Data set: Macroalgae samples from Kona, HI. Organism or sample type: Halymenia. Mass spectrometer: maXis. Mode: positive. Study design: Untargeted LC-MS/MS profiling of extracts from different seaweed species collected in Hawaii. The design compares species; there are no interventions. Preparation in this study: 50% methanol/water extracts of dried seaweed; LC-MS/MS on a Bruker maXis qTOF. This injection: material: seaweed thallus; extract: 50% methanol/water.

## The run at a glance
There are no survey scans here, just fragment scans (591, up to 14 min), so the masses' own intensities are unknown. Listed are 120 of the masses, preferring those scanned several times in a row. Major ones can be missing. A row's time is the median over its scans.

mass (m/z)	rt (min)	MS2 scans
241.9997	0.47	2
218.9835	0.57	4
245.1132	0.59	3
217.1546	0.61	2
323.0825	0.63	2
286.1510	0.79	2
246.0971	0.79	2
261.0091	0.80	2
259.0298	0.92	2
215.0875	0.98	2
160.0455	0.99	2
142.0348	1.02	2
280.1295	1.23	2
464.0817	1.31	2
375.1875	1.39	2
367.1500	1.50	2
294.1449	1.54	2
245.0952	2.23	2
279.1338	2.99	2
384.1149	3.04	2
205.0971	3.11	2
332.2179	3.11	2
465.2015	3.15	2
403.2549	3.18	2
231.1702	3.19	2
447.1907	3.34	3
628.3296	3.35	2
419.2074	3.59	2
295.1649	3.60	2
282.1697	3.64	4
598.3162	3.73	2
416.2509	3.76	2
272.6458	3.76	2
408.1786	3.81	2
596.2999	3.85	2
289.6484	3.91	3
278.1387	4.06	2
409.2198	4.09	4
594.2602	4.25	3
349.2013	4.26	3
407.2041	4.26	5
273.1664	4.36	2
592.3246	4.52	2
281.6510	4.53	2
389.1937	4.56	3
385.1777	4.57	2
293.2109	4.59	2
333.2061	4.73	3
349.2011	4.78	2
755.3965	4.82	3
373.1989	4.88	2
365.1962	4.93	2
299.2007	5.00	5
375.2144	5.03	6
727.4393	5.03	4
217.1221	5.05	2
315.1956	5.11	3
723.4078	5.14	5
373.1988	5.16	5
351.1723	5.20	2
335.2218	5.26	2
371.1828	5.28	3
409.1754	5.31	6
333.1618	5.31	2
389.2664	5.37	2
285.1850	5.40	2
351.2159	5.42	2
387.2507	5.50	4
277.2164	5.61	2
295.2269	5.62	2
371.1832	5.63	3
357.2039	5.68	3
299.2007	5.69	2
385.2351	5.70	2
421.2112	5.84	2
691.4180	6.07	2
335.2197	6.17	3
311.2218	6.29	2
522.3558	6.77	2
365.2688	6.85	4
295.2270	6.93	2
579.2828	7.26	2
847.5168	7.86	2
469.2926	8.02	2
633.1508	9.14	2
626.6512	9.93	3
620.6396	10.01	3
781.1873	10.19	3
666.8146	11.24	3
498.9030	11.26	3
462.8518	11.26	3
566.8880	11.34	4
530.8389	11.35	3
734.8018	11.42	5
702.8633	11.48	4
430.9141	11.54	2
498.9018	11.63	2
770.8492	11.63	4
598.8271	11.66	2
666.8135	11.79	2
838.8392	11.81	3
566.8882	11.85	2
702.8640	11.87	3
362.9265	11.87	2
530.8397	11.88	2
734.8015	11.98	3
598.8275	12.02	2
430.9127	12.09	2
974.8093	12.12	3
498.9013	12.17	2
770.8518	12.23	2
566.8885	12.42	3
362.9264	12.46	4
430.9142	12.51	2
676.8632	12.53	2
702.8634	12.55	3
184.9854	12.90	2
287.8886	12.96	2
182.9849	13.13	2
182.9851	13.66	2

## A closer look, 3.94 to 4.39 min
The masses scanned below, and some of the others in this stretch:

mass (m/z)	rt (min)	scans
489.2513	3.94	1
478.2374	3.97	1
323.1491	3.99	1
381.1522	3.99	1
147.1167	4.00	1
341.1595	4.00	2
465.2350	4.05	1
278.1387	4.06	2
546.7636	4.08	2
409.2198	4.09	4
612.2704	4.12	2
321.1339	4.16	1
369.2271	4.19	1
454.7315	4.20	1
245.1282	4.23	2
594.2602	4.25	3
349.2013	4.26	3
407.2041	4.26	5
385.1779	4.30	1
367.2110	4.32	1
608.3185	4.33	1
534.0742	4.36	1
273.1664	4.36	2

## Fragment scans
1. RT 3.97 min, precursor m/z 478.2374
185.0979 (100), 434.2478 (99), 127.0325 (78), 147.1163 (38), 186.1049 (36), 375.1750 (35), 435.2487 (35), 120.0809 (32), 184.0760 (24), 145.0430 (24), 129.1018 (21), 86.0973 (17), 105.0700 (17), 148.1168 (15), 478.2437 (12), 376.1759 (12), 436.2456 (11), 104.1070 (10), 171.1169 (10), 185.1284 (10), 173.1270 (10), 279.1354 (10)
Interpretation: Neutral losses: CO2 to 434.2478. Small ions: 171.1169 C13H15+, 147.1163 C11H15+, 120.0809 C8H10N+, 105.0700 C8H9+, 104.1070 C5H14NO+. Often a marker: 120.0809 (phenylalanine immonium); isomers are possible. Candidate ion formulas, none certain: C24H36N3O5S+, score 0.12.

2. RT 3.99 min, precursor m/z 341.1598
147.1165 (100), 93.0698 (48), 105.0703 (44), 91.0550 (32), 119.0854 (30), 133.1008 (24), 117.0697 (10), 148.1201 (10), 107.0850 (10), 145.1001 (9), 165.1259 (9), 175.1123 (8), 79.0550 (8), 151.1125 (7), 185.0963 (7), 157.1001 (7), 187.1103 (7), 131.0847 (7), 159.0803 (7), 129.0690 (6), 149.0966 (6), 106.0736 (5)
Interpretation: Likely formula C17H24O7 ([M+H]+, ion C17H25O7+). (p = 0.94).
Assigned peaks:
185.0963 = C13H13O+
175.1123 = C12H15O+
159.0803 = C11H11O+
151.1125 = C10H15O+
149.0966 = C10H13O+
147.1165 = C11H15+
133.1008 = C10H13+
131.0847 = C10H11+
129.0690 = C10H9+
119.0854 = C9H11+
117.0697 = C9H9+
107.0850 = C8H11+
105.0703 = C8H9+
93.0698 = C7H9+
91.0550 = C7H7+
79.0550 = C6H7+

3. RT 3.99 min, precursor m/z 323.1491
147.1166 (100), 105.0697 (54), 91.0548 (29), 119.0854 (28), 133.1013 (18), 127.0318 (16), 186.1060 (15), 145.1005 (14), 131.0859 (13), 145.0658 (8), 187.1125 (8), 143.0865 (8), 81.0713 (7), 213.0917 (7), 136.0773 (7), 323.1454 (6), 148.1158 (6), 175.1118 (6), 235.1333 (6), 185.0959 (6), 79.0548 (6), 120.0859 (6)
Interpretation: Elutes with scan 2, and together they fit one molecule, C17H24O7, as [M+H]+ there and [M+H-H2O]+ here. So this ion is probably C17H23O6+.
Assigned peaks:
323.1454 = precursor
235.1333 = C14H19O3+ (loss of C3H4O3)
213.0917 = C14H13O2+
187.1125 = C13H15O+
185.0959 = C13H13O+
175.1118 = C12H15O+
147.1166 = C11H15+
145.1005 = C11H13+
145.0658 = C10H9O+
143.0865 = C11H11+
133.1013 = C10H13+
131.0859 = C10H11+
119.0854 = C9H11+
105.0697 = C8H9+
91.0548 = C7H7+
79.0548 = C6H7+

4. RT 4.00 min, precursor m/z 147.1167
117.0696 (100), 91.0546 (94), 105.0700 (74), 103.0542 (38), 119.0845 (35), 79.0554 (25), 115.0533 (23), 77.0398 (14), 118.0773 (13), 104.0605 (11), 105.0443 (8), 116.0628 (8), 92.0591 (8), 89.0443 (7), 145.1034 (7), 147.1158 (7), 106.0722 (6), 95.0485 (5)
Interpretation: Ion formula C11H15+; adduct and structure open. (p = 1.00).
Assigned peaks:
147.1158 = precursor
118.0773 = C9H10+•
117.0696 = C9H9+ (loss of C2H6)
105.0700 = C8H9+ (loss of C3H6)
103.0542 = C8H7+ (loss of C3H8)
91.0546 = C7H7+ (loss of C4H8)

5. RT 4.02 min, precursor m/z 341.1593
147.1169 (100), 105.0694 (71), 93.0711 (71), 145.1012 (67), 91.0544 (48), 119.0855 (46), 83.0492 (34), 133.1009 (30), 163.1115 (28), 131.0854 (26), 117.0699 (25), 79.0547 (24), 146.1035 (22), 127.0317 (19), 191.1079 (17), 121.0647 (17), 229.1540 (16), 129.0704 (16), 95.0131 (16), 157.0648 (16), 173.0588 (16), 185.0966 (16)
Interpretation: Small ions: 147.1169 C11H15+, 145.1012 C11H13+, 133.1009 C10H13+, 131.0854 C10H11+, 129.0704 C10H9+, 119.0855 C9H11+, 117.0699 C9H9+, 105.0694 C8H9+, 95.0131 C5H3O2+, 91.0544 C7H7+, 83.0492 C5H7O+, 79.0547 C6H7+. Often a marker: 91.0544 (benzyl or tropylium); isomers are possible.

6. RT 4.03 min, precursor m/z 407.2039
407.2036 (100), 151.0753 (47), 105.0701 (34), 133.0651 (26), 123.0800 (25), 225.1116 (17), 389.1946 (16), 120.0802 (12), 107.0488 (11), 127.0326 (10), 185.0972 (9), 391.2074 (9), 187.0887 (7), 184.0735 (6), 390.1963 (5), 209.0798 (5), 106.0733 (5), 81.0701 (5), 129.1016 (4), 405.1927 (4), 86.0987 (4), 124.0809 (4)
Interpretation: Neutral losses: H2O to 389.1946. Small ions: 120.0802 C8H10N+, 105.0701 C8H9+, 81.0701 C6H9+. Often a marker: 120.0802 (phenylalanine immonium); isomers are possible.

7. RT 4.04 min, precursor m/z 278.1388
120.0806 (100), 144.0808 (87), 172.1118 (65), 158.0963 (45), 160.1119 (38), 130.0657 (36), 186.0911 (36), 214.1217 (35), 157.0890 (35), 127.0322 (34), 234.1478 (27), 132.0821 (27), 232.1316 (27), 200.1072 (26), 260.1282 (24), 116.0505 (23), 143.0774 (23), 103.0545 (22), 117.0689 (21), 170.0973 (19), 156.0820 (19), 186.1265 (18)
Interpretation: Likely formula C15H19NO4 ([M+H]+, ion C15H20NO4+). (p = 0.92).
Assigned peaks:
260.1282 = C15H18NO3+ (loss of H2O)
234.1478 = C14H20NO2+ (loss of CO2)
214.1217 = C14H16NO+ (loss of CH2O2 + H2O)
200.1072 = C13H14NO+ (loss of C2H6O3)
186.0911 = C12H12NO+ (loss of C3H8O3)
172.1118 = C12H14N+
170.0973 = C12H12N+
160.1119 = C11H14N+
158.0963 = C11H12N+
157.0890 = C11H11N+•
144.0808 = C10H10N+
130.0657 = C9H8N+
120.0806 = C8H10N+
116.0505 = C8H6N+
103.0545 = C8H7+

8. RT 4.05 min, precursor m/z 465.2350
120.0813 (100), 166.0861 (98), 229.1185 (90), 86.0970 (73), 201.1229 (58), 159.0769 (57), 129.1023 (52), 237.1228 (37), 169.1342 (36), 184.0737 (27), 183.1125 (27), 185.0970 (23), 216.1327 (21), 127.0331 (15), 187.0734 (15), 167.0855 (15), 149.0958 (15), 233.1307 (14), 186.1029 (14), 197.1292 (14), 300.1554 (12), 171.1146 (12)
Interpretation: Likely formula C22H32N4O7 ([M+H]+, ion C22H33N4O7+). (p = 0.93).
Assigned peaks:
300.1554 = C13H22N3O5+
237.1228 = C12H17N2O3+
229.1185 = C10H17N2O4+
201.1229 = C9H17N2O3+
197.1292 = C10H17N2O2+
187.0734 = C10H9N3O+•
186.1029 = C11H12N3+
185.0970 = C13H13O+
183.1125 = C9H15N2O2+
169.1342 = C9H17N2O+
167.0855 = C13H11+
166.0861 = C9H12NO2+
159.0769 = C6H11N2O3+
149.0958 = C10H13O+
129.1023 = C6H13N2O+
120.0813 = C8H10N+
86.0970 = C5H12N+
Structure candidates for C22H32N4O7 [M+H]+, most likely first:
CC(C)CC(N)C(=O)NC(CC(=O)O)C(=O)NC(C)C(=O)NC(Cc1ccccc1)C(=O)O (in silico), p=15%
other, p=85%

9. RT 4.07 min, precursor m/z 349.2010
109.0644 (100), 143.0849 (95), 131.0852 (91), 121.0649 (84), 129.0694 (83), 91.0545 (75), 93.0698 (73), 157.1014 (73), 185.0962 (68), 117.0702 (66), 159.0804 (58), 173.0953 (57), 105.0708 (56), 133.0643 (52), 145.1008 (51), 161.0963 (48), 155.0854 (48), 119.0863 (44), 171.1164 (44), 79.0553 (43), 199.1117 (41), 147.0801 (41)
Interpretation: Likely formula C20H28O5 ([M+H]+, ion C20H29O5+). (p = 0.72).
Assigned peaks:
199.1117 = C14H15O+
185.0962 = C13H13O+
173.0953 = C12H13O+
171.1164 = C13H15+
161.0963 = C11H13O+
159.0804 = C11H11O+
157.1014 = C12H13+
155.0854 = C12H11+
147.0801 = C10H11O+
145.1008 = C11H13+
143.0849 = C11H11+
133.0643 = C9H9O+
131.0852 = C10H11+
129.0694 = C10H9+
121.0649 = C8H9O+
119.0863 = C9H11+
117.0702 = C9H9+
109.0644 = C7H9O+
105.0708 = C8H9+
93.0698 = C7H9+
91.0545 = C7H7+
Structure candidates for C20H28O5 [M+H]+, most likely first:
CCC=CCC1C(=O)C=CC1(CCCCC1CCC(=O)O1)OC(C)=O, p=7%
other, p=93%

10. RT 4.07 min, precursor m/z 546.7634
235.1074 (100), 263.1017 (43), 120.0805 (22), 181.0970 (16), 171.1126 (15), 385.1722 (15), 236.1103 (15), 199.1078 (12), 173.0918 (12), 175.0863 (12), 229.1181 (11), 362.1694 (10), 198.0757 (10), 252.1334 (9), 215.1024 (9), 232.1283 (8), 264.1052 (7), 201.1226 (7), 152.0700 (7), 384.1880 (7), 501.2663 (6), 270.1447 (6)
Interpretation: Small ions: 173.0918 C7H13N2O3+, 120.0805 C8H10N+. Often a marker: 120.0805 (phenylalanine immonium); isomers are possible.

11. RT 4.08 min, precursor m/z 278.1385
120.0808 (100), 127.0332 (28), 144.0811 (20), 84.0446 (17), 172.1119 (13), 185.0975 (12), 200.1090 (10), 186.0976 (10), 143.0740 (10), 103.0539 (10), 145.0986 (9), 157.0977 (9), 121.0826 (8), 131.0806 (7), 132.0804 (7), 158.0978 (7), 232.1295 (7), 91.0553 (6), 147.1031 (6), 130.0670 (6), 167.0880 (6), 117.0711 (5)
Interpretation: Likely formula C15H19NO4 ([M+H]+, ion C15H20NO4+). (p = 0.91). Class: Carboxylic acids and derivatives.
Assigned peaks:
172.1119 = C12H14N+
144.0811 = C10H10N+
132.0804 = C9H10N+
120.0808 = C8H10N+
103.0539 = C8H7+
84.0446 = C4H6NO+

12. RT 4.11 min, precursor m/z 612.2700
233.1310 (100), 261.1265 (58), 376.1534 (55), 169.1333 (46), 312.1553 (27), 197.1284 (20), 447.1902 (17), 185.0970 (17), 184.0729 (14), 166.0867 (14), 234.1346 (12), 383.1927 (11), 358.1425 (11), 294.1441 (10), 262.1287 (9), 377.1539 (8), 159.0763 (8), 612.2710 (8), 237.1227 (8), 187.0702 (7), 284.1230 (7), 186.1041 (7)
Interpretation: Likely formula C27H41N5O9S ([M+H]+, ion C27H42N5O9S+). (p = 0.91). Class: Carboxylic acids and derivatives.
Assigned peaks:
612.2710 = precursor
383.1927 = C17H27N4O6+
376.1534 = C15H26N3O6S+
358.1425 = C15H24N3O5S+
312.1553 = C14H22N3O5+
294.1441 = C14H20N3O4+
237.1227 = C12H17N2O3+
233.1310 = C10H21N2O2S+
197.1284 = C10H17N2O2+
185.0970 = C13H13O+
169.1333 = C9H17N2O+
166.0867 = C9H12NO2+
159.0763 = C6H11N2O3+

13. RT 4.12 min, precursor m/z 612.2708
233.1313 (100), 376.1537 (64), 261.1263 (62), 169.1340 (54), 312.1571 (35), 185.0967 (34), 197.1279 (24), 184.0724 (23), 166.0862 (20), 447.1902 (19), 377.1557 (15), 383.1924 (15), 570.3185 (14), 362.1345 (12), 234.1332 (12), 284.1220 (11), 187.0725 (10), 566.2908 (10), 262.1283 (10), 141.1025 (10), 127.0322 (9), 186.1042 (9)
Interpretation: Likely formula C27H41N5O9S ([M+H]+, ion C27H42N5O9S+). (p = 0.91). Class: Carboxylic acids and derivatives.
Assigned peaks:
383.1924 = C17H27N4O6+
376.1537 = C15H26N3O6S+
284.1220 = C16H18N3S+
233.1313 = C10H21N2O2S+
197.1279 = C10H17N2O2+
185.0967 = C13H13O+
169.1340 = C9H17N2O+
166.0862 = C9H12NO2+
141.1025 = C7H13N2O+
127.0322 = C5H7N2S+

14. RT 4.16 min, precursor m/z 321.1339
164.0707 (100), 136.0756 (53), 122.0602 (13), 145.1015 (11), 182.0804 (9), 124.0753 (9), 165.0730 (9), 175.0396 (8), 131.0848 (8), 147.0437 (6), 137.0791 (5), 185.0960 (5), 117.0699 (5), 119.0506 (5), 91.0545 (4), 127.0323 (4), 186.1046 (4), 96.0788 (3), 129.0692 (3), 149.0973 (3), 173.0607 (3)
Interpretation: Neutral losses: C6H8O6 to 145.1015. Small ions: 145.1015 C11H13+, 131.0848 C10H11+, 122.0602 C7H8NO+.

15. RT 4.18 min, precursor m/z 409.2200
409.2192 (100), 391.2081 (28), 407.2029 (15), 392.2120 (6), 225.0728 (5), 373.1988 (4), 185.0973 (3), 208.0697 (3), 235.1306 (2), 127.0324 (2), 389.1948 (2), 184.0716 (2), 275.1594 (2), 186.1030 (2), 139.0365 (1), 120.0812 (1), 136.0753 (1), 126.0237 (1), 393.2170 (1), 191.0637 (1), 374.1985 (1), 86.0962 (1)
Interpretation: Likely formula C20H34O7 ([M+Na]+, ion C20H34NaO7+). (p = 0.97).
Assigned peaks:
409.2192 = precursor
391.2081 = C20H32NaO6+ (loss of H2O)
235.1306 = C12H20NaO3+
225.0728 = C9H14NaO5+
139.0365 = C5H8NaO3+

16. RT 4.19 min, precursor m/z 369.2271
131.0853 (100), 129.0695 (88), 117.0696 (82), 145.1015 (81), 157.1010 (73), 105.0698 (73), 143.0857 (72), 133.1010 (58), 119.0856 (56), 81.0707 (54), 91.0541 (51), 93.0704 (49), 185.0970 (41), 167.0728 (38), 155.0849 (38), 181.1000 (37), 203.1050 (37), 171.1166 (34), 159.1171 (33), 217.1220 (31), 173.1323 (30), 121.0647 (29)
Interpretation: Likely formula C20H32O6 ([M+H]+, ion C20H33O6+). (p = 0.98).
Assigned peaks:
185.0970 = C13H13O+
173.1323 = C13H17+
171.1166 = C13H15+
159.1171 = C12H15+
157.1010 = C12H13+
155.0849 = C12H11+
145.1015 = C11H13+
143.0857 = C11H11+
133.1010 = C10H13+
131.0853 = C10H11+
129.0695 = C10H9+
121.0647 = C8H9O+
119.0856 = C9H11+
117.0696 = C9H9+
105.0698 = C8H9+
93.0704 = C7H9+
91.0541 = C7H7+
81.0707 = C6H9+

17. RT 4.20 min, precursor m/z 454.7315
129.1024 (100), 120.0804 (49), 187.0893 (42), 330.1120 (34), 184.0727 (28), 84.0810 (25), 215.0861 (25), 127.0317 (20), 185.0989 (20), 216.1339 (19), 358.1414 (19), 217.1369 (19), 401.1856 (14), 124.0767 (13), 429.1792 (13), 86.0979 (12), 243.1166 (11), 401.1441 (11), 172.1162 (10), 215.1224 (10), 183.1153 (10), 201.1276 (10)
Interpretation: Small ions: 129.1024 C6H13N2O+, 120.0804 C8H10N+, 84.0810 C5H10N+. Often a marker: 120.0804 (phenylalanine immonium), 84.0810 (lysine or pipecolate immonium); isomers are possible.

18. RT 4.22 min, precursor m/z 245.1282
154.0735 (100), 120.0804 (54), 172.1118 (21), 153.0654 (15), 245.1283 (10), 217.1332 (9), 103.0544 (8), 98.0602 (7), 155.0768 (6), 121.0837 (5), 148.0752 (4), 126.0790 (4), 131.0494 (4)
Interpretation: Ion formula C14H17N2O2+; adduct and structure open. (p = 1.00). Class: Carboxylic acids and derivatives.
Assigned peaks:
245.1283 = precursor
217.1332 = C13H17N2O+ (loss of CO)
172.1118 = C12H14N+ (loss of C2H3NO2)
154.0735 = C7H10N2O2+•
153.0654 = C7H9N2O2+ (loss of C7H8)
120.0804 = C8H10N+
103.0544 = C8H7+
98.0602 = C5H8NO+

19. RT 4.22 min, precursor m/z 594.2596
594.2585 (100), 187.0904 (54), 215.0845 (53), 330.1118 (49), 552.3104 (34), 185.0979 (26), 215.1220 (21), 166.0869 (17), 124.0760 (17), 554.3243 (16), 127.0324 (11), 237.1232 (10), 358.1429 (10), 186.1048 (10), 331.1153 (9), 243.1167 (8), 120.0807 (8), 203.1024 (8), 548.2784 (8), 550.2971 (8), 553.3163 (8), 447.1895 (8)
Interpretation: Small ions: 166.0869 C9H12NO2+, 124.0760 C7H10NO+, 120.0807 C8H10N+. Often a marker: 120.0807 (phenylalanine immonium); isomers are possible.

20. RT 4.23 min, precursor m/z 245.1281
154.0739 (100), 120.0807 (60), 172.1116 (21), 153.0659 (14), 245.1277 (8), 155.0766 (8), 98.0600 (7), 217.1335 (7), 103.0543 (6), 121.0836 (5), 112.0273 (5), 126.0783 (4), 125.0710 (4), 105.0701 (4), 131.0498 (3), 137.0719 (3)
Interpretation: Ion formula C14H17N2O2+; adduct and structure open. (p = 1.00). Class: Carboxylic acids and derivatives.
Assigned peaks:
245.1277 = precursor
217.1335 = C13H17N2O+ (loss of CO)
172.1116 = C12H14N+ (loss of C2H3NO2)
154.0739 = C7H10N2O2+•
153.0659 = C7H9N2O2+ (loss of C7H8)
120.0807 = C8H10N+
103.0543 = C8H7+
98.0600 = C5H8NO+

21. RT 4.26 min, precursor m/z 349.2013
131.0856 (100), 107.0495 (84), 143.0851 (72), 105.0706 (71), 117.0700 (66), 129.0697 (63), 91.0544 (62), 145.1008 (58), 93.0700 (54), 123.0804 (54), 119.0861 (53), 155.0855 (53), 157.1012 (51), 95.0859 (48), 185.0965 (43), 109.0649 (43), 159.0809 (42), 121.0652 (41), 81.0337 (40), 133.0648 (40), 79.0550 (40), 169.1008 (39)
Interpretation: Tentative: 2(3H)-Furanone, 5-[4-[1-(acetyloxy)-4-oxo-5-[(2Z)-2-penten-1-yl]-2-cyclopenten-1-yl]butyl]dihydro- (C20H28O5, [M+H]+), CCC=CCC1C(=O)C=CC1(CCCCC1CCC(=O)O1)OC(C)=O, or a close isomer. Class: Fatty Acyls.
Assigned peaks:
169.1008 = C13H13+
159.0809 = C11H11O+
157.1012 = C12H13+
155.0855 = C12H11+
145.1008 = C11H13+
143.0851 = C11H11+
133.0648 = C9H9O+
131.0856 = C10H11+
129.0697 = C10H9+
123.0804 = C8H11O+
121.0652 = C8H9O+
119.0861 = C9H11+
117.0700 = C9H9+
109.0649 = C7H9O+
107.0495 = C7H7O+
105.0706 = C8H9+
95.0859 = C7H11+
93.0700 = C7H9+
91.0544 = C7H7+
79.0550 = C6H7+

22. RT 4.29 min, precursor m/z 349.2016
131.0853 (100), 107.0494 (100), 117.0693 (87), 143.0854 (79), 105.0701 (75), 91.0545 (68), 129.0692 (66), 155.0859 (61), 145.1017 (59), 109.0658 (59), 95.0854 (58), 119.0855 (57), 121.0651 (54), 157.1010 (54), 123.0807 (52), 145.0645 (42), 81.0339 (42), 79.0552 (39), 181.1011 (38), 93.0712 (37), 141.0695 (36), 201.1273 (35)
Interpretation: Likely formula C20H28O5 ([M+H]+, ion C20H29O5+). (p = 0.71).
Assigned peaks:
201.1273 = C14H17O+
181.1011 = C14H13+
157.1010 = C12H13+
155.0859 = C12H11+
145.1017 = C11H13+
145.0645 = C10H9O+
143.0854 = C11H11+
141.0695 = C11H9+
131.0853 = C10H11+
129.0692 = C10H9+
123.0807 = C8H11O+
121.0651 = C8H9O+
119.0855 = C9H11+
117.0693 = C9H9+
109.0658 = C7H9O+
107.0494 = C7H7O+
105.0701 = C8H9+
95.0854 = C7H11+
91.0545 = C7H7+
81.0339 = C5H5O+
79.0552 = C6H7+
Structure candidates for C20H28O5 [M+H]+, most likely first:
CCC=CCC1C(=O)C=CC1(CCCCC1CCC(=O)O1)OC(C)=O, p=7%
other, p=93%

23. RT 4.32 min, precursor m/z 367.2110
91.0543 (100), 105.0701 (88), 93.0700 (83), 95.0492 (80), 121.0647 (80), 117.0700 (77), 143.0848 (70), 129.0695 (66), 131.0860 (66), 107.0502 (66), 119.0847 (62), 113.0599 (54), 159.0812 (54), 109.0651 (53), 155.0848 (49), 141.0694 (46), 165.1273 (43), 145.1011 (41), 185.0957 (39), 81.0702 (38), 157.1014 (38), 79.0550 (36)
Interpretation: Likely formula C20H30O6 ([M+H]+, ion C20H31O6+). (p = 0.82).
Assigned peaks:
185.0957 = C13H13O+
165.1273 = C11H17O+
159.0812 = C11H11O+
157.1014 = C12H13+
155.0848 = C12H11+
145.1011 = C11H13+
143.0848 = C11H11+
141.0694 = C11H9+
131.0860 = C10H11+
129.0695 = C10H9+
121.0647 = C8H9O+
119.0847 = C9H11+
117.0700 = C9H9+
113.0599 = C6H9O2+
109.0651 = C7H9O+
107.0502 = C7H7O+
105.0701 = C8H9+
95.0492 = C6H7O+
93.0700 = C7H9+
91.0543 = C7H7+
81.0702 = C6H9+
79.0550 = C6H7+

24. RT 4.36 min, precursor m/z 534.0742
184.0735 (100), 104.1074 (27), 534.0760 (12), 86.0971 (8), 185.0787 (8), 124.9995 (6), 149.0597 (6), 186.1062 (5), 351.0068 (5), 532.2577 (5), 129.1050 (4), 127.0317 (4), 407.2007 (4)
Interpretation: Small ions: 104.1074 C5H14NO+, 86.0971 C5H12N+. Often a marker: 104.1074 (choline); isomers are possible.

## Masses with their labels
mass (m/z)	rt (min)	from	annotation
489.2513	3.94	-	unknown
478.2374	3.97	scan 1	unknown
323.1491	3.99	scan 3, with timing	probably [M+H-H2O]+ of the molecule that gives 341.1595 (C17H24O7)
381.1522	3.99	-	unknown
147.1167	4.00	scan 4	C11H15+
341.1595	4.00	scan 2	probably C17H24O7 [M+H]+
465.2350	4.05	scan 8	probably C22H32N4O7 [M+H]+
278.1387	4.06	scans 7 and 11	probably C15H19NO4 [M+H]+
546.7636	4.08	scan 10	unknown
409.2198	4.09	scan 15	probably C20H34O7 [M+Na]+
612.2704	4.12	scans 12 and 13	probably C27H41N5O9S [M+H]+
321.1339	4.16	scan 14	unknown
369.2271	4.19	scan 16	probably C20H32O6 [M+H]+
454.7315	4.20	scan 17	unknown
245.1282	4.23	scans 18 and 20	C14H17N2O2+
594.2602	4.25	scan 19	unknown
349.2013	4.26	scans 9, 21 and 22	tentatively 2(3H)-Furanone, 5-[4-[1-(acetyloxy)-4-oxo-5-[(2Z)-2-penten-1-yl]-2-cyclopenten-1-yl]butyl]dihydro- or an isomer, C20H28O5 [M+H]+
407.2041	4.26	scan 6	unknown
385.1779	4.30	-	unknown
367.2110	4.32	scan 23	probably C20H30O6 [M+H]+
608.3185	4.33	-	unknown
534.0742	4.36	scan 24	unknown
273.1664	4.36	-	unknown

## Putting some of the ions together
- At 4.00 min, 2 masses probably come from one molecule, C17H24O7: 341.1595 [M+H]+ and 323.1491 [M+H-H2O]+.